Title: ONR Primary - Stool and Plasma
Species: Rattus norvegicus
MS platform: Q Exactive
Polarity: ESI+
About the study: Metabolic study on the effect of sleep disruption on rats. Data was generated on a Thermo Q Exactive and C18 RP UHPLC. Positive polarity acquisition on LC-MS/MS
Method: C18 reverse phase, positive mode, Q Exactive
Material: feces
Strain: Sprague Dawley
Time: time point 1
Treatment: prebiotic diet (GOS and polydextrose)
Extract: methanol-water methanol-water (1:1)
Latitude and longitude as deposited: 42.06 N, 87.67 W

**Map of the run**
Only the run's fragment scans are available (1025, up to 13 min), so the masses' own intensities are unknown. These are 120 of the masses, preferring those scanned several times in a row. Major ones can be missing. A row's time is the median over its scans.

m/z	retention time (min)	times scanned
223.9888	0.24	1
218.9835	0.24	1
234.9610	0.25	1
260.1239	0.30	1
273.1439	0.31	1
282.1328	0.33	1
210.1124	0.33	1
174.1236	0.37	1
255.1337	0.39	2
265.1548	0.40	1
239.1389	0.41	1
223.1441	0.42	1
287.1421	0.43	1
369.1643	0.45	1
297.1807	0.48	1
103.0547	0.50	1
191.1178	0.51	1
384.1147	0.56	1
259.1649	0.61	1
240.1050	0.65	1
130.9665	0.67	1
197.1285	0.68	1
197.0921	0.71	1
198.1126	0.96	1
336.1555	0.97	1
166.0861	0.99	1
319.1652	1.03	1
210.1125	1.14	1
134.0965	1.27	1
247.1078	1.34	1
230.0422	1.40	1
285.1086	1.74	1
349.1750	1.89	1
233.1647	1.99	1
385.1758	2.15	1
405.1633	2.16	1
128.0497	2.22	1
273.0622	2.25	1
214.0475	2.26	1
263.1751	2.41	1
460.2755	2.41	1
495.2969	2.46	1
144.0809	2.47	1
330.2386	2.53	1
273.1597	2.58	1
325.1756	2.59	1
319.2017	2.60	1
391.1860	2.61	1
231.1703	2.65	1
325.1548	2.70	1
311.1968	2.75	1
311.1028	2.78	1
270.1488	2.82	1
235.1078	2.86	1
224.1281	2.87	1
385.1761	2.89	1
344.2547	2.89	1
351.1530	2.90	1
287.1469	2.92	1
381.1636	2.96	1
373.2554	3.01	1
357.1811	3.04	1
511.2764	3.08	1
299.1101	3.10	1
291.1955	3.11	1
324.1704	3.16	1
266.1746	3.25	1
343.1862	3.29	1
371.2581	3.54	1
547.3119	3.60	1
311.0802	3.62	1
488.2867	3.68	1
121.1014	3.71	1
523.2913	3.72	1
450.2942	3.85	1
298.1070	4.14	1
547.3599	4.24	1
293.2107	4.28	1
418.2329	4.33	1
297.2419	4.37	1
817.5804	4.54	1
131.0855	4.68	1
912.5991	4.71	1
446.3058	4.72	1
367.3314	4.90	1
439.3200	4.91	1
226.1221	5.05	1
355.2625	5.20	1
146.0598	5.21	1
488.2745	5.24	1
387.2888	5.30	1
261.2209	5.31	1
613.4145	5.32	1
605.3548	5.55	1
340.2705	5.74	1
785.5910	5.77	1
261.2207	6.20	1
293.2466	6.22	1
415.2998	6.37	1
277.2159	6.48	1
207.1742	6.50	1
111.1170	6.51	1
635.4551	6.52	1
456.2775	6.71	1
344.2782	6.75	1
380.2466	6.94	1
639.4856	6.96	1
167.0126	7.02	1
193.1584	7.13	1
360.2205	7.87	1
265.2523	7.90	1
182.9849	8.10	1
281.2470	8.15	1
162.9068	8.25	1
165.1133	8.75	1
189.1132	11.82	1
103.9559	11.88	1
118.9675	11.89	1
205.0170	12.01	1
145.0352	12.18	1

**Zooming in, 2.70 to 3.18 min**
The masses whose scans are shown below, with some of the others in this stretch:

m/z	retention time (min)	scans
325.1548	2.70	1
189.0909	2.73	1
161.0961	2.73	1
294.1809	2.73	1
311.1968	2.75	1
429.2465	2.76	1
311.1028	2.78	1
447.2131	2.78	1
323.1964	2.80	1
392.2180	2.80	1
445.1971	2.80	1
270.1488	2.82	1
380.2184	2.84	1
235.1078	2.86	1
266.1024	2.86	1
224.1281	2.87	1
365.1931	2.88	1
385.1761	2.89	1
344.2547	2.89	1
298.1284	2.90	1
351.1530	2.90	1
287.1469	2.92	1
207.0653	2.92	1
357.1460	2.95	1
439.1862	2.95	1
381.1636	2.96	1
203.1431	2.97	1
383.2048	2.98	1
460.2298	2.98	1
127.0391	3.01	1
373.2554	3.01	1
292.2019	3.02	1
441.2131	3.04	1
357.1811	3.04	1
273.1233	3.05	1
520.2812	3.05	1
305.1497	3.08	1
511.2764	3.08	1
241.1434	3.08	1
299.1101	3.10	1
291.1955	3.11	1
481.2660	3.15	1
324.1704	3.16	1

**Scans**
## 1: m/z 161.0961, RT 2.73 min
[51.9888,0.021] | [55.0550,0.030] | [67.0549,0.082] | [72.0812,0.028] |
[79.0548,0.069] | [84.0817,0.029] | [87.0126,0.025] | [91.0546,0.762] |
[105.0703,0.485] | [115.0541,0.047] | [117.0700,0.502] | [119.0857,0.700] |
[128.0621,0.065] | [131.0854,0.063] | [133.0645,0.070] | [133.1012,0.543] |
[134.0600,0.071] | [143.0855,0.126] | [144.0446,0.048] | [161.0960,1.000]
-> The ion is C11H13O+.

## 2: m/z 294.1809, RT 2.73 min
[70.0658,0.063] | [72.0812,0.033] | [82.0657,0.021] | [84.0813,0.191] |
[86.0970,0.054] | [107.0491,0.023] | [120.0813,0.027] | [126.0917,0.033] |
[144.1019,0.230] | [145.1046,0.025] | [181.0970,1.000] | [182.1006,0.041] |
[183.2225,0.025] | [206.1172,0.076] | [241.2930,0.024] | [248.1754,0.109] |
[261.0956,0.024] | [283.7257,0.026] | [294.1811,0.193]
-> Ion formula probably C15H24N3O3+. Likely class: Carboxylic acids and derivatives.

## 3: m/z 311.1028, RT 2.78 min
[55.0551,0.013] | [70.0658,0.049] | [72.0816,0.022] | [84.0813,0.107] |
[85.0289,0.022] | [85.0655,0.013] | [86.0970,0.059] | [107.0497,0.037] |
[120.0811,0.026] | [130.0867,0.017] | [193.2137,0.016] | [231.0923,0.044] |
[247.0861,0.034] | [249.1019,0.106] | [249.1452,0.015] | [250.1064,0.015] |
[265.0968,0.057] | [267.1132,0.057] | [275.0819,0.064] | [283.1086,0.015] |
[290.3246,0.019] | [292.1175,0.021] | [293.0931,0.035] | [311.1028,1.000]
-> Ion C17H15N2O4+; neutral C17H14N2O4, RDBE 12; structure open.

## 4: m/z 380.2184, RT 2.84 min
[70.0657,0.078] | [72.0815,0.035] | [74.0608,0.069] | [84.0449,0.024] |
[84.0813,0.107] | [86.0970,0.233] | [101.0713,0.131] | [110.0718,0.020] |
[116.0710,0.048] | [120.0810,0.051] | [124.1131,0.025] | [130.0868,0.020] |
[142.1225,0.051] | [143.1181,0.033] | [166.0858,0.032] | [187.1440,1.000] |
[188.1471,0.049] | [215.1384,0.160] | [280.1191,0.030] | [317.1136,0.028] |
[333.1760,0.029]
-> Assigned product ions: 187.1440 C9H19N2O2+, 86.0970 C5H12N+. C19H30N3O5+; most likely C19H29N3O5 as [M+H]+. No structure assigned.
Possible structures for C19H29N3O5 [M+H]+ (probability):
  44% Thr-Ile-Phe, CCC(C)C(NC(=O)C(N)C(C)O)C(=O)NC(Cc1ccccc1)C(=O)O
  7% Thr-Leu-Phe, CC(C)CC(NC(=O)C(N)C(C)O)C(=O)NC(Cc1ccccc1)C(=O)O
  49% none of these

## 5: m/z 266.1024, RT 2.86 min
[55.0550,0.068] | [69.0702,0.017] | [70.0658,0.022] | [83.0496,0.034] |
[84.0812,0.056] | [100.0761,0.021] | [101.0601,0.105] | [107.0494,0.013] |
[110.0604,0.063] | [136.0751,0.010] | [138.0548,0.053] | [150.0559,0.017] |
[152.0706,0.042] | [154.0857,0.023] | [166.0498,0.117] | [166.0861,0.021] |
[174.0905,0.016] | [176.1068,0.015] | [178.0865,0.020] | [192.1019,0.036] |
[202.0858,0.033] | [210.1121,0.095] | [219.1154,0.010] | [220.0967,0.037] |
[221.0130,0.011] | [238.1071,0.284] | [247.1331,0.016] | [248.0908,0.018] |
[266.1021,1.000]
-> The ion is C13H16NO5+.

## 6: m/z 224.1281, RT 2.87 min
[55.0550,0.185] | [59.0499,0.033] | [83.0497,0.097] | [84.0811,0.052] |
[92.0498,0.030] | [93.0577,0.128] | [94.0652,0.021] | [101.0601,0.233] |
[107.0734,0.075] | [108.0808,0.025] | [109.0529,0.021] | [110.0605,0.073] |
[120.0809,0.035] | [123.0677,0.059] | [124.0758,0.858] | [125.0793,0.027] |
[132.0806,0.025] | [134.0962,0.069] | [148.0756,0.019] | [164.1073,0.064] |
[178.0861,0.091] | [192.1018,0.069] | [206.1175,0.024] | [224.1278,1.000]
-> Fragments: 124.0758 C7H10NO+, 101.0601 C5H9O2+, 55.0550 C4H7+. The ion is C12H18NO3+.

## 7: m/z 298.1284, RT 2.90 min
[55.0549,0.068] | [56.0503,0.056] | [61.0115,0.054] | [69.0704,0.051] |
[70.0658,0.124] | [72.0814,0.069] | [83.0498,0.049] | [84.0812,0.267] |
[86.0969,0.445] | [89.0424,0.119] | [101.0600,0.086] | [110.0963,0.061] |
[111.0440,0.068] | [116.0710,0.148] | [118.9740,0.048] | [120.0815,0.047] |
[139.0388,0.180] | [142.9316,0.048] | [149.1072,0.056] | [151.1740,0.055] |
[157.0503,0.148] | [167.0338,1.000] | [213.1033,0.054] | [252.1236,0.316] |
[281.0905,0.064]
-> C14H20NO6+; most likely C14H19NO6 as [M+H]+. No structure assigned. Likely class: Carboxylic acids and derivatives.

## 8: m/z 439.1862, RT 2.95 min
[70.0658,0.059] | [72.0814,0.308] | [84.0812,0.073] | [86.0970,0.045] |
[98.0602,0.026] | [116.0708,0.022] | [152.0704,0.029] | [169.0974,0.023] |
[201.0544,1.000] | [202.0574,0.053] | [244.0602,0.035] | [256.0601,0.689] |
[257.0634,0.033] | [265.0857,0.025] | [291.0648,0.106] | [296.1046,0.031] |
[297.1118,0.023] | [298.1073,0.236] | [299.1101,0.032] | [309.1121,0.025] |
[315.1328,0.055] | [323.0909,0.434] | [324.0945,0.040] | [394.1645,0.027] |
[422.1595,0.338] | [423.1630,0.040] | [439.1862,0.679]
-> Ion formula probably C24H27N2O6+.

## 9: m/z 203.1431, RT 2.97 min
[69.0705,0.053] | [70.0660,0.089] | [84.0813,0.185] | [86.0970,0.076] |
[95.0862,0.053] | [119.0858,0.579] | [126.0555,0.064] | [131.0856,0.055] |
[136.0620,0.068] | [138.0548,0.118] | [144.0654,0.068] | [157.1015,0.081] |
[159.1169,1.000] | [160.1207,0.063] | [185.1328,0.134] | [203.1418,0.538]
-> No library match. No confident formula. Losses from the precursor: H2O to 185.1328. Low-mass fragments fit 159.1169 C12H15+, 157.1015 C12H13+, 131.0856 C10H11+, 119.0858 C9H11+, 95.0862 C7H11+.

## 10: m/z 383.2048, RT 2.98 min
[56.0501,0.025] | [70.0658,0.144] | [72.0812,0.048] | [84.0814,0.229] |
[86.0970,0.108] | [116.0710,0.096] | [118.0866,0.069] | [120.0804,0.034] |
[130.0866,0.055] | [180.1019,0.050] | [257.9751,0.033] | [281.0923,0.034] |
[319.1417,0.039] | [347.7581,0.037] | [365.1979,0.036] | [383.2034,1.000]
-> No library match. Ranked ion formulas (unconfirmed): C14H32N4O6P+ 0.29. Low-mass fragments fit 118.0866 C5H12NO2+, 116.0710 C5H10NO2+, 86.0970 C5H12N+, 84.0814 C5H10N+, 70.0658 C4H8N+. Often a marker: 86.0970 (leucine or isoleucine immonium), 84.0814 (lysine or pipecolate immonium), 70.0658 (proline immonium); isomers are possible.

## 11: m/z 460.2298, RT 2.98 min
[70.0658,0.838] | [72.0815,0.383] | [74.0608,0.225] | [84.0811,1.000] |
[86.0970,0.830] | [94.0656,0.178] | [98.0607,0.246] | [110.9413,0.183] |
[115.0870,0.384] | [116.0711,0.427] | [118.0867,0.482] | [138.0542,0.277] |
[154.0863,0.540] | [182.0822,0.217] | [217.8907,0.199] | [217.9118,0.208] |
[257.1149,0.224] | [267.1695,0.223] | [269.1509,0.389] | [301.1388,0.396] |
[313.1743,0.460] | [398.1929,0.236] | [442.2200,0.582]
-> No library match. Ranked ion formulas (unconfirmed): C21H30N7O5+ 0.27. Losses from the precursor: H2O to 442.2200. Low-mass fragments fit 154.0863 C8H12NO2+, 118.0867 C5H12NO2+, 86.0970 C5H12N+, 84.0811 C5H10N+, 70.0658 C4H8N+. Often a marker: 86.0970 (leucine or isoleucine immonium), 84.0811 (lysine or pipecolate immonium), 70.0658 (proline immonium); isomers are possible.

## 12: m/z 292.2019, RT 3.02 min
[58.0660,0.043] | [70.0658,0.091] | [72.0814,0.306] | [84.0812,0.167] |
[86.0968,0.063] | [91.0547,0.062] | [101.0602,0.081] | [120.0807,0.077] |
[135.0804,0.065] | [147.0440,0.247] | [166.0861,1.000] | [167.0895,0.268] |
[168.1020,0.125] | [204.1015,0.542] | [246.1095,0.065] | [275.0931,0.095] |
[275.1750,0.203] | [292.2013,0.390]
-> The ion is C16H26N3O2+.

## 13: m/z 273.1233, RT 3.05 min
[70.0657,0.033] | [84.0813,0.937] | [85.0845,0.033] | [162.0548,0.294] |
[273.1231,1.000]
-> Ion formula probably C15H17N2O3+.
Possible structures for C15H16N2O3 [M+H]+ (probability):
  7% N-(2-oxochromen-6-yl)piperidine-2-carboxamide, O=C(Nc1ccc2oc(=O)ccc2c1)C1CCCCN1
  4% 1-oxo-2-[(3S)-2-oxoazepan-3-yl]-3H-isoindole-4-carbaldehyde, O=Cc1cccc2c1CN(C1CCCCNC1=O)C2=O
  3% 4-methyl-2-[(3S)-2-oxoazepan-3-yl]isoindole-1,3-dione, Cc1cccc2c1C(=O)N(C1CCCCNC1=O)C2=O
  86% none of these

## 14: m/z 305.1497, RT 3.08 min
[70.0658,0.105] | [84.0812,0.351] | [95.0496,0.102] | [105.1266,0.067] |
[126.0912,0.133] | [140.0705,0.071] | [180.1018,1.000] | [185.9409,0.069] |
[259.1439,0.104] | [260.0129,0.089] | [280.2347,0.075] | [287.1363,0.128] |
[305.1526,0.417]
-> Ion formula probably C16H21N2O4+.

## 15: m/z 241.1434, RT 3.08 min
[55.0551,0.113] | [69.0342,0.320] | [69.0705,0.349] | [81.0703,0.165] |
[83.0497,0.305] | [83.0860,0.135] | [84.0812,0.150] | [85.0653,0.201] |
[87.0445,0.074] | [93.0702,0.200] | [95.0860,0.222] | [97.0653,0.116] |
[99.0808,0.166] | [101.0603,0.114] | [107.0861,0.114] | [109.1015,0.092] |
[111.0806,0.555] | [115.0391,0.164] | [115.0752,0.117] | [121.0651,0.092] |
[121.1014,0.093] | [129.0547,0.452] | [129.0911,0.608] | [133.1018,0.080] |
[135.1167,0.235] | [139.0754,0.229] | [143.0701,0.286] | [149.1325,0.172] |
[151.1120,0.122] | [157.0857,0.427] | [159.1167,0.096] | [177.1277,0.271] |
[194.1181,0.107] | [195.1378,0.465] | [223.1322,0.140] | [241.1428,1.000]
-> Fragment formulas: 195.1378 C12H19O2+, 129.0911 C7H13O2+, 129.0547 C6H9O3+, 111.0806 C7H11O+. Best formula C13H20O4 as [M+H]+; not identified further.

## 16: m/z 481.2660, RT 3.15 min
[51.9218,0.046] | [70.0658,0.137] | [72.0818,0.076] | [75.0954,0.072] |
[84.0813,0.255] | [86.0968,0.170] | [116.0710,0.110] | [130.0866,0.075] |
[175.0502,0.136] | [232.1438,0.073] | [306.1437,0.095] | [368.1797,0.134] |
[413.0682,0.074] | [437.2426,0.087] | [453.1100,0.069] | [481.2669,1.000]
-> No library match. No confident formula. Low-mass fragments fit 130.0866 C6H12NO2+, 116.0710 C5H10NO2+, 86.0968 C5H12N+, 84.0813 C5H10N+, 70.0658 C4H8N+. Often a marker: 86.0968 (leucine or isoleucine immonium), 84.0813 (lysine or pipecolate immonium), 70.0658 (proline immonium); isomers are possible.

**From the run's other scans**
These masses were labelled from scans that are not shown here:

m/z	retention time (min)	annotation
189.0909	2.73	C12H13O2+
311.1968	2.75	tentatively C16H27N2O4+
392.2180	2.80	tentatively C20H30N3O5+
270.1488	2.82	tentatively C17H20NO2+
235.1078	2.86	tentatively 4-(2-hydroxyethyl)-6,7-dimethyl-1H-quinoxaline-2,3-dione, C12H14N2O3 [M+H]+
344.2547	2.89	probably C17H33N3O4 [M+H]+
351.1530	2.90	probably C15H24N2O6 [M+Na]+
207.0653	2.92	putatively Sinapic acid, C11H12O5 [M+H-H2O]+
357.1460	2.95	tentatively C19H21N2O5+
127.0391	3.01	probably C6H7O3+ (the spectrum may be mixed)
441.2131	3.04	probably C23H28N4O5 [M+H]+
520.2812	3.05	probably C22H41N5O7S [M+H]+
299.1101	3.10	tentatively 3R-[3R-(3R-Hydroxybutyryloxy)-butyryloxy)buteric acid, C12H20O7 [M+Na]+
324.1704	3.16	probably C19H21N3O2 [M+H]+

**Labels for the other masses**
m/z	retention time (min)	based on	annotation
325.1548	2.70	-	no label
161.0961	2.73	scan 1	C11H13O+
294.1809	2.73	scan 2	tentatively C15H24N3O3+
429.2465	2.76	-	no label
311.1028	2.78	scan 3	C17H15N2O4+
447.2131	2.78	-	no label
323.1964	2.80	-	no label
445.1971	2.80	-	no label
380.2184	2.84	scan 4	probably C19H29N3O5 [M+H]+
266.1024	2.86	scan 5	C13H16NO5+
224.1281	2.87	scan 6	C12H18NO3+
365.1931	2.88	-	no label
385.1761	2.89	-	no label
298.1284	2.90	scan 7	probably C14H19NO6 [M+H]+
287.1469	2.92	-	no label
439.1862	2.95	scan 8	tentatively C24H27N2O6+
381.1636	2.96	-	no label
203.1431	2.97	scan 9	no label
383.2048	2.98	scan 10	no label
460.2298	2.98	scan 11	no label
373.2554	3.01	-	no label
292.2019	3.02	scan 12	C16H26N3O2+
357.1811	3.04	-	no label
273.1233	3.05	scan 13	tentatively C15H17N2O3+
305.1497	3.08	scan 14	tentatively C16H21N2O4+
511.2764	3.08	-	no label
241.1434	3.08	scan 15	probably C13H20O4 [M+H]+
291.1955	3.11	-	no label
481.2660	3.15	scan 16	no label